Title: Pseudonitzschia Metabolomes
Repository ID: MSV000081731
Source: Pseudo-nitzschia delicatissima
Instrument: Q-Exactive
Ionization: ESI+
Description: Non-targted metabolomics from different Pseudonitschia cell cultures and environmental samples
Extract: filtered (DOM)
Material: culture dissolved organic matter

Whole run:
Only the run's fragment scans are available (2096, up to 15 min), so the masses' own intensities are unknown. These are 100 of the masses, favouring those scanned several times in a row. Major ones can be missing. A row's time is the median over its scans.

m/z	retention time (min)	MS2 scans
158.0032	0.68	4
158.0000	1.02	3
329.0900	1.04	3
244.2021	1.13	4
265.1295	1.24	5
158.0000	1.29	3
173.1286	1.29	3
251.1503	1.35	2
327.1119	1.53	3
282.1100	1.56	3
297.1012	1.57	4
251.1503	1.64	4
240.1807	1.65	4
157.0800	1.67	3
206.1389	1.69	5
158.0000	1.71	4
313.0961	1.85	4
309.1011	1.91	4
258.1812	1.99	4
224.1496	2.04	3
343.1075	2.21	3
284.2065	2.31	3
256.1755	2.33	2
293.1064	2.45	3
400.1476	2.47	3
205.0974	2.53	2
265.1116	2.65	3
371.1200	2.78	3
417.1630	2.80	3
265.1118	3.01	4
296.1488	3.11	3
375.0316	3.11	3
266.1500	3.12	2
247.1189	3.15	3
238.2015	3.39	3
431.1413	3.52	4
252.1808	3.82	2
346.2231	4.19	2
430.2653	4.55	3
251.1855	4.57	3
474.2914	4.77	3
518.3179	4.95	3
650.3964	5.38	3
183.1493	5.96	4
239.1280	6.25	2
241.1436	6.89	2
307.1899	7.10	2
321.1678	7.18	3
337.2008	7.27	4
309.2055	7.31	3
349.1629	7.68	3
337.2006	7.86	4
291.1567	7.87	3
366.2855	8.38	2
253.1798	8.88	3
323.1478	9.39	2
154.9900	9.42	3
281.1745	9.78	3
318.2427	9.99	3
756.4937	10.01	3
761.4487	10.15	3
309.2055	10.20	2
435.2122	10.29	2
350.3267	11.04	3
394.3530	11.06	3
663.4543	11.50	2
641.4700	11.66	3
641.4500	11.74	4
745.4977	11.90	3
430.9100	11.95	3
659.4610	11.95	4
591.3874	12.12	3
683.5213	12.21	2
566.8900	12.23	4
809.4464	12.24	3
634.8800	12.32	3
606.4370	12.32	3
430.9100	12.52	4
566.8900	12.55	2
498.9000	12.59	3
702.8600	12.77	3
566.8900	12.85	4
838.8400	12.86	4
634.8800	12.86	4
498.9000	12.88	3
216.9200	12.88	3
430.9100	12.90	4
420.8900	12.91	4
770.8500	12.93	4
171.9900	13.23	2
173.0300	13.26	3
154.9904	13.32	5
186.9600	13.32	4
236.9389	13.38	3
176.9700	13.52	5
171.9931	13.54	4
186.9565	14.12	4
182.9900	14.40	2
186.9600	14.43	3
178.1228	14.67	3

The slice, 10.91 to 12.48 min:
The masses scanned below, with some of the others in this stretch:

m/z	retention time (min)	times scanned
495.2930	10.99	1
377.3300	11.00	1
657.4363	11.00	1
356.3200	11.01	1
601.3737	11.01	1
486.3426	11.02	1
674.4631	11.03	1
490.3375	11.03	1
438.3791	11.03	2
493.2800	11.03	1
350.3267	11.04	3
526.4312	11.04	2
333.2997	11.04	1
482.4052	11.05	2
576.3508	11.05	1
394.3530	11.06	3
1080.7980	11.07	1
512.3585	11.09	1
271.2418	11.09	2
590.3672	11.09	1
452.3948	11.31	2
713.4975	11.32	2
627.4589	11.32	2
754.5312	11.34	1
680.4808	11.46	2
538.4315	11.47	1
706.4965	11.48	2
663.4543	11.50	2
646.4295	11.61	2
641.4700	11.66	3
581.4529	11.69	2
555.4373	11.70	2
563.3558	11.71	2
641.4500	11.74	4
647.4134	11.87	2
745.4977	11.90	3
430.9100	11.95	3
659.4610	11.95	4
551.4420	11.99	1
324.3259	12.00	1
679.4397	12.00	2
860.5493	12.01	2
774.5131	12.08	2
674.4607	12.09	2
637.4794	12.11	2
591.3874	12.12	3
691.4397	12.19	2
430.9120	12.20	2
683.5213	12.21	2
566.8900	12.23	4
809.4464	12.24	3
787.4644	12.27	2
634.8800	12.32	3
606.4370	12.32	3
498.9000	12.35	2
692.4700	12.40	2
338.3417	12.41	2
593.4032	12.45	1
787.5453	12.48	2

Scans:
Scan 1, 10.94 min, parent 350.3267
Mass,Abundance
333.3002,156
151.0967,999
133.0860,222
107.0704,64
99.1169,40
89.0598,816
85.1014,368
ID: [M+NH4]+ of C19H40O4; a weak lead is 2-[2-(2-tridecoxyethoxy)ethoxy]ethanol, CCCCCCCCCCCCCOCCOCCOCCO or something close to it. Estimated probability 0.57. Likely class: Organooxygen compounds.
Fragment ions: 85.1014 C6H13+; 107.0704 C4H11O3+; 151.0967 C6H15O4+; 333.3002 C19H41O4+ (NH3 lost)

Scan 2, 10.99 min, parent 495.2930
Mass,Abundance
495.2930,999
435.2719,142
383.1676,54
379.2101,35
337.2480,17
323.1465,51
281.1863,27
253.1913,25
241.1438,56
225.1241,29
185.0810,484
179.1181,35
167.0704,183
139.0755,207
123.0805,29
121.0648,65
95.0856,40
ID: C25H44NaO8+; most likely C25H44O8 as [M+Na]+. No structure assigned. Estimated probability 0.73.
Fragment ions: 95.0856 C7H11+; 121.0648 C8H9O+; 123.0805 C8H11O+; 139.0755 C8H11O2+; 167.0704 C9H11O3+; 185.0810 C9H13O4+; 241.1438 C13H21O4+; 323.1465 C15H24NaO6+; 379.2101 C19H32NaO6+; 383.1676 C17H28NaO8+; 435.2719 C23H40NaO6+ (C2H4O2 lost); 495.2930 C25H44NaO8+ precursor

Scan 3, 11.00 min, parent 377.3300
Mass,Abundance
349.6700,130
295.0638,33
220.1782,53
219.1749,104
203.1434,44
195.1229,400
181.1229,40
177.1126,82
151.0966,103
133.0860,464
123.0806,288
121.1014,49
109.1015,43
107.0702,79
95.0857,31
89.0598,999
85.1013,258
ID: By mass alone: 133.0860 C6H13O3+, 123.0806 C8H11O+, 107.0702 C4H11O3+, 89.0598 C4H9O2+, 85.1013 C6H13+. Often a marker: 133.0860 (polyethylene glycol unit), 89.0598 (polyethylene glycol unit); isomers are possible. No confident formula. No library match.

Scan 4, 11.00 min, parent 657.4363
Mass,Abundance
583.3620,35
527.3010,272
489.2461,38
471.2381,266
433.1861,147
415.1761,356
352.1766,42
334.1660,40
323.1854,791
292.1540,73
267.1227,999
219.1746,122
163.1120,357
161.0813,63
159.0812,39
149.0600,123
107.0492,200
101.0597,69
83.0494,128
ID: [M+H]+ of C39H60O8; best candidate, uncertain: CC(C)(C)c1cc(CCC(=O)OCC(CO)(CO)COC(=O)CCc2cc(C(C)(C)C)c(O)c(C(C)(C)C)c2)cc(C(C)(C)C)c1O. Estimated probability 0.62. Likely class: Benzene and substituted derivatives.
Fragment ions: 83.0494 C5H7O+; 101.0597 C5H9O2+; 107.0492 C7H7O+; 149.0600 C9H9O2+; 161.0813 C7H13O4+; 163.1120 C11H15O+; 219.1746 C15H23O+; 267.1227 C14H19O5+; 323.1854 C18H27O5+; 415.1761 C23H27O7+; 433.1861 C23H29O8+; 471.2381 C27H35O7+; 527.3010 C31H43O7+
Ranked candidates for C39H60O8 [M+H]+: CC(C)(C)c1cc(CCC(=O)OCC(CO)(CO)COC(=O)CCc2cc(C(C)(C)C)c(O)c(C(C)(C)C)c2)cc(C(C)(C)C)c1O (0.62); CC(C)(C)c1cc(CCC(=O)OCC(C)(COC(=O)CCc2cc(C(C)(C)C)c(O)c(C(C)(C)C)c2)C(O)O)cc(C(C)(C)C)c1O (0.07); something else (0.31)

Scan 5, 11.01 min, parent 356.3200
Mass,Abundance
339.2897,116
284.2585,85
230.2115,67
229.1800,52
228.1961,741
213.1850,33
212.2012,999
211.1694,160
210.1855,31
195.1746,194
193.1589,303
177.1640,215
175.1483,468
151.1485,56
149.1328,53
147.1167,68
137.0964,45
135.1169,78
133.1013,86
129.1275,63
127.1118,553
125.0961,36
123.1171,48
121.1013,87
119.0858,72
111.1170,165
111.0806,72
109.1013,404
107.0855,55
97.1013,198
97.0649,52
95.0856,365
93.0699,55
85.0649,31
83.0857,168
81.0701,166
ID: By mass alone: 151.1485 C11H19+, 149.1328 C11H17+, 147.1167 C11H15+, 135.1169 C10H15+, 133.1013 C10H13+, 129.1275 C8H17O+, 127.1118 C8H15O+, 121.1013 C9H13+, 119.0858 C9H11+, 111.1170 C8H15+, 111.0806 C7H11O+, 109.1013 C8H13+, 107.0855 C8H11+, 97.1013 C7H13+, 97.0649 C6H9O+, 95.0856 C7H11+, 93.0699 C7H9+, 83.0857 C6H11+, 81.0701 C6H9+. No confident formula. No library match.

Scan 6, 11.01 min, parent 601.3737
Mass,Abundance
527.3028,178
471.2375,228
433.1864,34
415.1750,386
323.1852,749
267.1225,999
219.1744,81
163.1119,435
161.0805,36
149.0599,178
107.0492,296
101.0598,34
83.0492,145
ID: Tentative composition C35H53O8+. Estimated probability 0.63.
Fragment ions: 83.0492 C5H7O+; 107.0492 C7H7O+; 149.0599 C9H9O2+; 163.1119 C11H15O+; 219.1744 C15H23O+; 267.1225 C14H19O5+; 323.1852 C18H27O5+; 415.1750 C23H27O7+; 471.2375 C27H35O7+; 527.3028 C31H43O7+ (C4H10O lost)
Ranked candidates for C35H52O8 [M+H]+: CC(C)(C)c1cc(CCC(=O)OCC(CO)(CO)COC(=O)CCc2cc(C(C)(C)C)c(O)c(C(C)(C)C)c2)ccc1O (in silico) (0.16); something else (0.84)

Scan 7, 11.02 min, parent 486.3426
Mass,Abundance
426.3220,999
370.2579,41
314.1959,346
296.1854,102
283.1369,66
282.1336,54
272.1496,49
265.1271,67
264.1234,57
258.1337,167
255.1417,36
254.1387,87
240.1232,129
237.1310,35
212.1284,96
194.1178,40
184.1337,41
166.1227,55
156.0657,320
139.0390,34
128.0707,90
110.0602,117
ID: C26H48NO7+; most likely C26H47NO7 as [M+H]+. No structure assigned. Estimated probability 0.79. Likely class: Carboxylic acids and derivatives.
Fragment ions: 110.0602 C6H8NO+; 128.0707 C6H10NO2+; 156.0657 C7H10NO3+; 166.1227 C10H16NO+; 184.1337 C10H18NO2+; 212.1284 C11H18NO3+; 240.1232 C12H18NO4+; 254.1387 C13H20NO4+; 258.1337 C12H20NO5+; 264.1234 C14H18NO4+; 272.1496 C13H22NO5+; 296.1854 C16H26NO4+; 314.1959 C16H28NO5+; 370.2579 C20H36NO5+; 426.3220 C24H44NO5+ (C2H4O2 lost)

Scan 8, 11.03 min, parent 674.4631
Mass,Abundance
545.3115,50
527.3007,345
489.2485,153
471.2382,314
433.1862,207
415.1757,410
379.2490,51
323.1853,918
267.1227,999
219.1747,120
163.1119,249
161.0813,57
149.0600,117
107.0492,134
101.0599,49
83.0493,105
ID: Elutes with scan 4, and together they fit one molecule, C39H60O8, as [M+H]+ there and [M+NH4]+ here. [M+NH4]+ of C39H60O8, probably CC(C)(C)c1cc(CCC(=O)OCC(CO)(CO)COC(=O)CCc2cc(C(C)(C)C)c(O)c(C(C)(C)C)c2)cc(C(C)(C)C)c1O. Estimated probability 0.77. Likely class: Benzene and substituted derivatives.
Fragment ions: 83.0493 C5H7O+; 101.0599 C5H9O2+; 107.0492 C7H7O+ hydroxybenzyl; 149.0600 C9H9O2+; 161.0813 C7H13O4+; 163.1119 C11H15O+; 219.1747 C15H23O+ (piece *Cc1cc(C(C)(C)C)c(O)c(C(C)(C)C)c1); 267.1227 C14H19O5+; 323.1853 C18H27O5+; 379.2490 C22H35O5+; 433.1862 C23H29O8+; 489.2485 C27H37O8+; 545.3115 C31H45O8+
Ranked candidates for C39H60O8 [M+NH4]+: CC(C)(C)c1cc(CCC(=O)OCC(CO)(CO)COC(=O)CCc2cc(C(C)(C)C)c(O)c(C(C)(C)C)c2)cc(C(C)(C)C)c1O (0.77); something else (0.23)

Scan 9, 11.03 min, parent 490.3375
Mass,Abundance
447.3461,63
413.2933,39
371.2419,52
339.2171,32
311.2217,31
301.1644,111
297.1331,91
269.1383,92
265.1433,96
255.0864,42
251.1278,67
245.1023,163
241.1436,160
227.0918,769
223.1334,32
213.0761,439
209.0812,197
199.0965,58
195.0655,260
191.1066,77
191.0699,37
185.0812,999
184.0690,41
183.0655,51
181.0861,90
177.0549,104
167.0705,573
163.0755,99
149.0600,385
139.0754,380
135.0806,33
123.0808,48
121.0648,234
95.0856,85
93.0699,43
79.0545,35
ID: Appears at about the same time as scan 2, and together they fit one molecule, C25H44O8, as [M+Na]+ there and [M+NH4]+ here. So this ion is probably C25H48NO8+.
Fragment ions: 93.0699 C7H9+; 95.0856 C7H11+; 121.0648 C8H9O+; 123.0808 C8H11O+; 139.0754 C8H11O2+; 149.0600 C9H9O2+; 163.0755 C10H11O2+; 167.0705 C9H11O3+; 177.0549 C10H9O3+; 181.0861 C10H13O3+; 183.0655 C9H11O4+; 185.0812 C9H13O4+; 191.1066 C12H15O2+; 195.0655 C10H11O4+; 199.0965 C10H15O4+; 209.0812 C11H13O4+; 213.0761 C10H13O5+; 227.0918 C11H15O5+; 241.1436 C13H21O4+; 245.1023 C11H17O6+; 251.1278 C14H19O4+; 255.0864 C12H15O6+; 265.1433 C15H21O4+; 269.1383 C14H21O5+; 301.1644 C15H25O6+; 371.2419 C20H35O6+

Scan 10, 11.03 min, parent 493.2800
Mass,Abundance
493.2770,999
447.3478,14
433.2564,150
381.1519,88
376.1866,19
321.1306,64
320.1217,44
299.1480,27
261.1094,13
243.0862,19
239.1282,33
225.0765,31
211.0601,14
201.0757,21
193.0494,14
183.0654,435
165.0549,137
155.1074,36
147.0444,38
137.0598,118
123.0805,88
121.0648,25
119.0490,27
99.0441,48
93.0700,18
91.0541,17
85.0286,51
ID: By mass alone: 155.1074 C9H15O2+, 123.0805 C8H11O+, 121.0648 C8H9O+, 99.0441 C5H7O2+, 85.0286 C4H5O2+. No confident formula. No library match.

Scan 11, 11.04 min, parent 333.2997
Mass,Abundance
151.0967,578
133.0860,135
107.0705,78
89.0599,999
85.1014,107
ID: Elutes with scan 1, and together they fit one molecule, C19H40O4, as [M+NH4]+ there and [M+H]+ here. [M+H]+ of C19H40O4; a weak lead is 2-[2-(2-tridecoxyethoxy)ethoxy]ethanol, CCCCCCCCCCCCCOCCOCCOCCO or something close to it. Estimated probability 0.62. Likely class: Organooxygen compounds.
Fragment ions: 85.1014 C6H13+; 107.0705 C4H11O3+; 151.0967 C6H15O4+

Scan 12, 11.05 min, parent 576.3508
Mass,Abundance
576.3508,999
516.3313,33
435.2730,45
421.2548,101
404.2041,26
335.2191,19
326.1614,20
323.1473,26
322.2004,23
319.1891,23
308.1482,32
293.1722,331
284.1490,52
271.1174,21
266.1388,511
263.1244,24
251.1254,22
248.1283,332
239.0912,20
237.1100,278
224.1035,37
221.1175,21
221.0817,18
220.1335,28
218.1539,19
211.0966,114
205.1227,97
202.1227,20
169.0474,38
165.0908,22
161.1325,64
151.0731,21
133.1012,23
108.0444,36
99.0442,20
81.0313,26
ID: Tentative composition C30H51NNaO8+. This ion alone may not settle the call. Estimated probability 0.66.
Fragment ions: 81.0313 C3H6NaO+; 108.0444 C6H6NO+; 133.1012 C10H13+; 151.0731 C7H12NaO2+; 161.1325 C12H17+; 165.0908 C10H13O2+; 169.0474 C6H10NaO4+; 205.1227 C13H17O2+; 211.0966 C11H15O4+; 220.1335 C13H18NO2+; 221.1175 C13H17O3+; 237.1100 C11H18NaO4+; 248.1283 C14H18NO3+; 251.1254 C12H20NaO4+; 266.1388 C14H20NO4+; 271.1174 C13H19O6+; 284.1490 C14H22NO5+; 293.1722 C15H26NaO4+; 308.1482 C14H23NNaO5+; 319.1891 C17H28NaO4+; 323.1473 C15H24NaO6+; 404.2041 C20H31NNaO6+; 516.3313 C28H47NNaO6+ (C2H4O2 lost); 576.3508 C30H51NNaO8+ precursor

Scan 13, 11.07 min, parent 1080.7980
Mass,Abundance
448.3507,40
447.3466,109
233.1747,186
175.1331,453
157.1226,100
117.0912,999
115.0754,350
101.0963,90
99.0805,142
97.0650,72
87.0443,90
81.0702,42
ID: [M+NH4]+ of C54H110O19; best candidate, uncertain: CC(O)COC(C)COC(C)COC(C)COC(C)COC(C)COC(C)COC(C)COC(C)COC(C)COC(C)COC(C)COC(C)COC(C)COC(C)COC(C)COC(C)COC(C)CO. Estimated probability 0.64. Likely class: Organooxygen compounds.
Fragment ions: 81.0702 C6H9+; 87.0443 C4H7O2+; 97.0650 C6H9O+; 99.0805 C6H11O+; 101.0963 C6H13O+; 115.0754 C6H11O2+; 117.0912 C6H13O2+; 157.1226 C9H17O2+; 175.1331 C9H19O3+; 233.1747 C12H25O4+; 447.3466 C28H47O4+
Ranked candidates for C54H110O19 [M+NH4]+: CC(O)COC(C)COC(C)COC(C)COC(C)COC(C)COC(C)COC(C)COC(C)COC(C)COC(C)COC(C)COC(C)COC(C)COC(C)COC(C)COC(C)COC(C)CO (0.64); something else (0.36)

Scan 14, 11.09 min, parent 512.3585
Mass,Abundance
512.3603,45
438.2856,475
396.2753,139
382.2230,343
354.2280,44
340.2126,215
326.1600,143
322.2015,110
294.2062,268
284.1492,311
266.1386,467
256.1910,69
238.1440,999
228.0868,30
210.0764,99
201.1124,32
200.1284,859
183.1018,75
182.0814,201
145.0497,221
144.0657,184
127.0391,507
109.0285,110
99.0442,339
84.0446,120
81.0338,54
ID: Tentative composition C28H50NO7+. Estimated probability 0.64.
Fragment ions: 81.0338 C5H5O+; 84.0446 C4H6NO+; 99.0442 C5H7O2+; 109.0285 C6H5O2+; 127.0391 C6H7O3+; 144.0657 C6H10NO3+; 145.0497 C6H9O4+; 182.0814 C9H12NO3+; 183.1018 C10H15O3+; 200.1284 C10H18NO3+; 210.0764 C10H12NO4+; 238.1440 C13H20NO3+; 256.1910 C14H26NO3+; 266.1386 C14H20NO4+; 284.1492 C14H22NO5+; 294.2062 C17H28NO3+; 322.2015 C18H28NO4+; 326.1600 C16H24NO6+; 340.2126 C18H30NO5+; 354.2280 C19H32NO5+; 382.2230 C20H32NO6+; 396.2753 C22H38NO5+; 438.2856 C24H40NO6+ (C4H10O lost); 512.3603 C28H50NO7+ precursor

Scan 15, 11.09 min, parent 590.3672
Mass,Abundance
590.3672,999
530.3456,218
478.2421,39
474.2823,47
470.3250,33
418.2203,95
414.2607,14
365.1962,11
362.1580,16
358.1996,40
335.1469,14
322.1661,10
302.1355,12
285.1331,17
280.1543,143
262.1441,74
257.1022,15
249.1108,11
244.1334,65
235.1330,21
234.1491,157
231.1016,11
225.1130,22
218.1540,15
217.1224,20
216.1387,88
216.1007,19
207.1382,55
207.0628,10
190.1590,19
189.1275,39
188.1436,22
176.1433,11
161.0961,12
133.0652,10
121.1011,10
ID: Neutral losses: C2H4O2 to 530.3456. Candidate ion formulas, none certain: C26H57NO11P+ 0.74; C31H53NNaO8+ 0.25. If right, neutral C26H56NO11P, [M+H]+. Assuming C26H57NO11P+: peaks explained: 530.3456 C24H53NO9P+, 478.2421 C18H41NO11P+, 474.2823 C20H45NO9P+, 470.3250 C22H49NO7P+, 418.2203 C16H37NO9P+, 414.2607 C18H41NO7P+, 362.1580 C12H29NO9P+, 358.1996 C14H33NO7P+, 335.1469 C11H28O9P+, 322.1661 C17H24NO5+, 302.1355 C10H25NO7P+, 285.1331 C14H21O6+, 280.1543 C15H22NO4+, 262.1441 C15H20NO3+, 257.1022 C12H17O6+, 244.1334 C15H18NO2+, 235.1330 C14H19O3+, 234.1491 C14H20NO2+, 231.1016 C14H15O3+, 225.1130 C12H17O4+, 218.1540 C14H20NO+, 217.1224 C14H17O2+, 216.1387 C14H18NO+, 216.1007 C6H19NO5P+, 207.1382 C13H19O2+, 190.1590 C13H20N+, 189.1275 C13H17O+, 188.1436 C13H18N+, 176.1433 C12H18N+, 161.0961 C11H13O+, 133.0652 C9H9O+, 121.1011 C9H13+. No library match.

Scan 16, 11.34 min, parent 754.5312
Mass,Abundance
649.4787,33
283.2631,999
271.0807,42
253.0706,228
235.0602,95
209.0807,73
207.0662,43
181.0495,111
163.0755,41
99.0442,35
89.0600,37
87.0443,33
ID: Candidate ion formulas, none certain: C38H76NO13+ 0.54. Assuming C38H76NO13+: assigned product ions: 283.2631 C18H35O2+, 271.0807 C12H15O7+, 253.0706 C12H13O6+, 235.0602 C12H11O5+, 209.0807 C11H13O4+, 207.0662 C11H11O4+, 181.0495 C9H9O4+, 163.0755 C10H11O2+. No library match.

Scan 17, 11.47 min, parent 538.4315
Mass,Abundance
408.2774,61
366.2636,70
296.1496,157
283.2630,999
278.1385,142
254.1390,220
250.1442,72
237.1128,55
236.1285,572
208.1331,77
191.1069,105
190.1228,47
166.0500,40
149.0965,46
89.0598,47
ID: Tentative composition C28H60NO8+. Estimated probability 0.51.
Fragment ions: 149.0965 C10H13O+; 166.0500 C8H8NO3+; 190.1228 C12H16NO+; 191.1069 C12H15O2+; 208.1331 C12H18NO2+; 236.1285 C13H18NO3+; 237.1128 C13H17O4+; 250.1442 C14H20NO3+; 254.1390 C13H20NO4+; 283.2630 C18H35O2+

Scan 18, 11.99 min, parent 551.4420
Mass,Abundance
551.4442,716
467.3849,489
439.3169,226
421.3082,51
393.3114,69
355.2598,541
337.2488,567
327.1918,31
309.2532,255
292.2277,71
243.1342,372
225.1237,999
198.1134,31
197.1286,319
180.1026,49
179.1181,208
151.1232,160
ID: Tentative composition C32H59N2O5+. Estimated probability 0.76. Likely class: Carboxylic acids and derivatives.
Fragment ions: 151.1232 C9H15N2+; 179.1181 C10H15N2O+; 180.1026 C10H14NO2+; 197.1286 C10H17N2O2+; 225.1237 C11H17N2O3+; 243.1342 C11H19N2O4+; 292.2277 C18H30NO2+; 309.2532 C18H33N2O2+; 337.2488 C19H33N2O3+; 355.2598 C19H35N2O4+; 393.3114 C23H41N2O3+; 421.3082 C24H41N2O4+; 439.3169 C24H43N2O5+; 467.3849 C27H51N2O4+ (C5H8O lost); 551.4442 C32H59N2O5+ precursor

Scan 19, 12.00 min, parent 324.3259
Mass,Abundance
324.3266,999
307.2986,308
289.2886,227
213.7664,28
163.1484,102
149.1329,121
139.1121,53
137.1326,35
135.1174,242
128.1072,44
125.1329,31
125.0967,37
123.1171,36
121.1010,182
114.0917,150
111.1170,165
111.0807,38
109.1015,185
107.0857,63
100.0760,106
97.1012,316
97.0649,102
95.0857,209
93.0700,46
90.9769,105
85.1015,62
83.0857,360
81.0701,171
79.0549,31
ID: Likely the lipid FA 21:1 amide (C21H41NO, [M+H]+). Estimated probability 0.72.
Fragment ions: 79.0549 C6H7+; 81.0701 C6H9+; 83.0857 C6H11+; 85.1015 C6H13+; 93.0700 C7H9+; 95.0857 C7H11+; 97.0649 C6H9O+; 97.1012 C7H13+; 100.0760 C5H10NO+; 107.0857 C8H11+; 109.1015 C8H13+; 111.0807 C7H11O+; 111.1170 C8H15+; 114.0917 C6H12NO+; 121.1010 C9H13+; 123.1171 C9H15+; 125.0967 C8H13O+; 125.1329 C9H17+; 128.1072 C7H14NO+; 135.1174 C10H15+; 137.1326 C10H17+; 139.1121 C9H15O+; 149.1329 C11H17+; 163.1484 C12H19+; 289.2886 C21H37+ (H2O + NH3 lost); 324.3266 C21H42NO+ precursor

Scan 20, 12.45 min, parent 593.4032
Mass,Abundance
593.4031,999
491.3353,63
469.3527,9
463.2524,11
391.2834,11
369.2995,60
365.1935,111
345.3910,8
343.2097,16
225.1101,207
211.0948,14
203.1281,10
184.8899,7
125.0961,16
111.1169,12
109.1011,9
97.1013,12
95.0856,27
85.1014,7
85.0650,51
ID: By mass alone: 125.0961 C8H13O+, 111.1169 C8H15+, 97.1013 C7H13+, 95.0856 C7H11+, 85.0650 C5H9O+. Candidate ion formulas, none certain: C32H58NaO8+ 0.25. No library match.

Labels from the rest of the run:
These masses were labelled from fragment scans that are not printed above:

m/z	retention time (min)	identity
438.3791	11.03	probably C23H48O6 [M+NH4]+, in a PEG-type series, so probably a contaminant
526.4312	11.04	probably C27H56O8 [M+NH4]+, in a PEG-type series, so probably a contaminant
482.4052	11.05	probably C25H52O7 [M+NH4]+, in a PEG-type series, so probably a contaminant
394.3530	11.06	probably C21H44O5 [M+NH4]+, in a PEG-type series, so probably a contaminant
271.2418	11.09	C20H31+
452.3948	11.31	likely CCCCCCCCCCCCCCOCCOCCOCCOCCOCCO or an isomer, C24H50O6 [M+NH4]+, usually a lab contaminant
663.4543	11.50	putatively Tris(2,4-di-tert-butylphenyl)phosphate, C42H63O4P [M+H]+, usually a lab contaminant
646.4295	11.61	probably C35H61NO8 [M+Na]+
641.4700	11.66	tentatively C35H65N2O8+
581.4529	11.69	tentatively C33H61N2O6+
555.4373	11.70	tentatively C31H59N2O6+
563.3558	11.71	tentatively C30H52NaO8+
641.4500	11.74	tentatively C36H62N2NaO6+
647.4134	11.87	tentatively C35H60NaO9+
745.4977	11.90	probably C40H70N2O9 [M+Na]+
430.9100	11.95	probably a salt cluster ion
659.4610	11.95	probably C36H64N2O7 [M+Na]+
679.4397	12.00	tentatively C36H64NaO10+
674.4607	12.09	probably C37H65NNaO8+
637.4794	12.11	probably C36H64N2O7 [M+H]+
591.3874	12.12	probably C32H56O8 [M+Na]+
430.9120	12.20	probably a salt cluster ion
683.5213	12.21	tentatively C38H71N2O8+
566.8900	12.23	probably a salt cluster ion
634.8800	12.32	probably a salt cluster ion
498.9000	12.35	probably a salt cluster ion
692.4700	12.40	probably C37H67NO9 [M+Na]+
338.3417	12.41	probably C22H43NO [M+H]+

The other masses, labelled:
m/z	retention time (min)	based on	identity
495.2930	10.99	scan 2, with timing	probably [M+Na]+ of the molecule that gives 490.3375 (C25H44O8)
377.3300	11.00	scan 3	unlabelled
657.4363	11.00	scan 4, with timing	probably [M+H]+ of the molecule that gives 674.4631 (C39H60O8), usually a lab contaminant
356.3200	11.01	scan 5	unlabelled
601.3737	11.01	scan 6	tentatively C35H53O8+
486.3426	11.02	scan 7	probably C26H47NO7 [M+H]+
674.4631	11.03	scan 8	likely CC(C)(C)c1cc(CCC(=O)OCC(CO)(CO)COC(=O)CCc2cc(C(C)(C)C)c(O)c(C(C)(C)C)c2)cc(C(C)(C)C)c1O, C39H60O8 [M+NH4]+, usually a lab contaminant
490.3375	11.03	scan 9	probably C25H44O8 [M+NH4]+
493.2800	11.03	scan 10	unlabelled
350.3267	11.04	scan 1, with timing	probably [M+NH4]+ of the molecule that gives 333.2997 (tentatively 2-[2-(2-tridecoxyethoxy)ethoxy]ethanol or an isomer), usually a lab contaminant
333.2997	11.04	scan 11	tentatively 2-[2-(2-tridecoxyethoxy)ethoxy]ethanol or an isomer, C19H40O4 [M+H]+, usually a lab contaminant
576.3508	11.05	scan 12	tentatively C30H51NNaO8+
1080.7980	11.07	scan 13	tentatively CC(O)COC(C)COC(C)COC(C)COC(C)COC(C)COC(C)COC(C)COC(C)COC(C)COC(C)COC(C)COC(C)COC(C)COC(C)COC(C)COC(C)COC(C)CO, C54H110O19 [M+NH4]+, usually a lab contaminant
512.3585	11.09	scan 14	tentatively C28H50NO7+
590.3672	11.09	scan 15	unlabelled
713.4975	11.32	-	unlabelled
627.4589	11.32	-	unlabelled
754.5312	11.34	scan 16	unlabelled
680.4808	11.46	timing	probably [M+NH4]+ of the molecule that gives 663.4543 (putatively Tris(2,4-di-tert-butylphenyl)phosphate), usually a lab contaminant
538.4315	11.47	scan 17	tentatively C28H60NO8+
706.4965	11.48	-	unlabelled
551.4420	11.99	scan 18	tentatively C32H59N2O5+
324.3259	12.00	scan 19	likely FA 21:1 amide, C21H41NO [M+H]+
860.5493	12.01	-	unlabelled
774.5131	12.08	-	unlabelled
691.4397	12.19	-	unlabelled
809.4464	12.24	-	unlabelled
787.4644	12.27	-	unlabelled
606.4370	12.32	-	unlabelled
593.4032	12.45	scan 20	unlabelled
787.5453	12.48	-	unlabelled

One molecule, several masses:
- At 11.03 min, 2 masses probably come from one molecule, likely CC(C)(C)c1cc(CCC(=O)OCC(CO)(CO)COC(=O)CCc2cc(C(C)(C)C)c(O)c(C(C)(C)C)c2)cc(C(C)(C)C)c1O (C39H60O8), usually a lab contaminant: 674.4631 [M+NH4]+ and 657.4363 [M+H]+.
- At 11.03 min, 2 masses probably come from one molecule, C25H44O8: 490.3375 [M+NH4]+ and 495.2930 [M+Na]+.
- At 11.04 min, 2 masses probably come from one molecule, tentatively 2-[2-(2-tridecoxyethoxy)ethoxy]ethanol or an isomer (C19H40O4), usually a lab contaminant: 333.2997 [M+H]+ and 350.3267 [M+NH4]+.
- At 11.50 min, 2 masses probably come from one molecule, putatively Tris(2,4-di-tert-butylphenyl)phosphate (C42H63O4P), usually a lab contaminant: 663.4543 [M+H]+ and 680.4808 [M+NH4]+.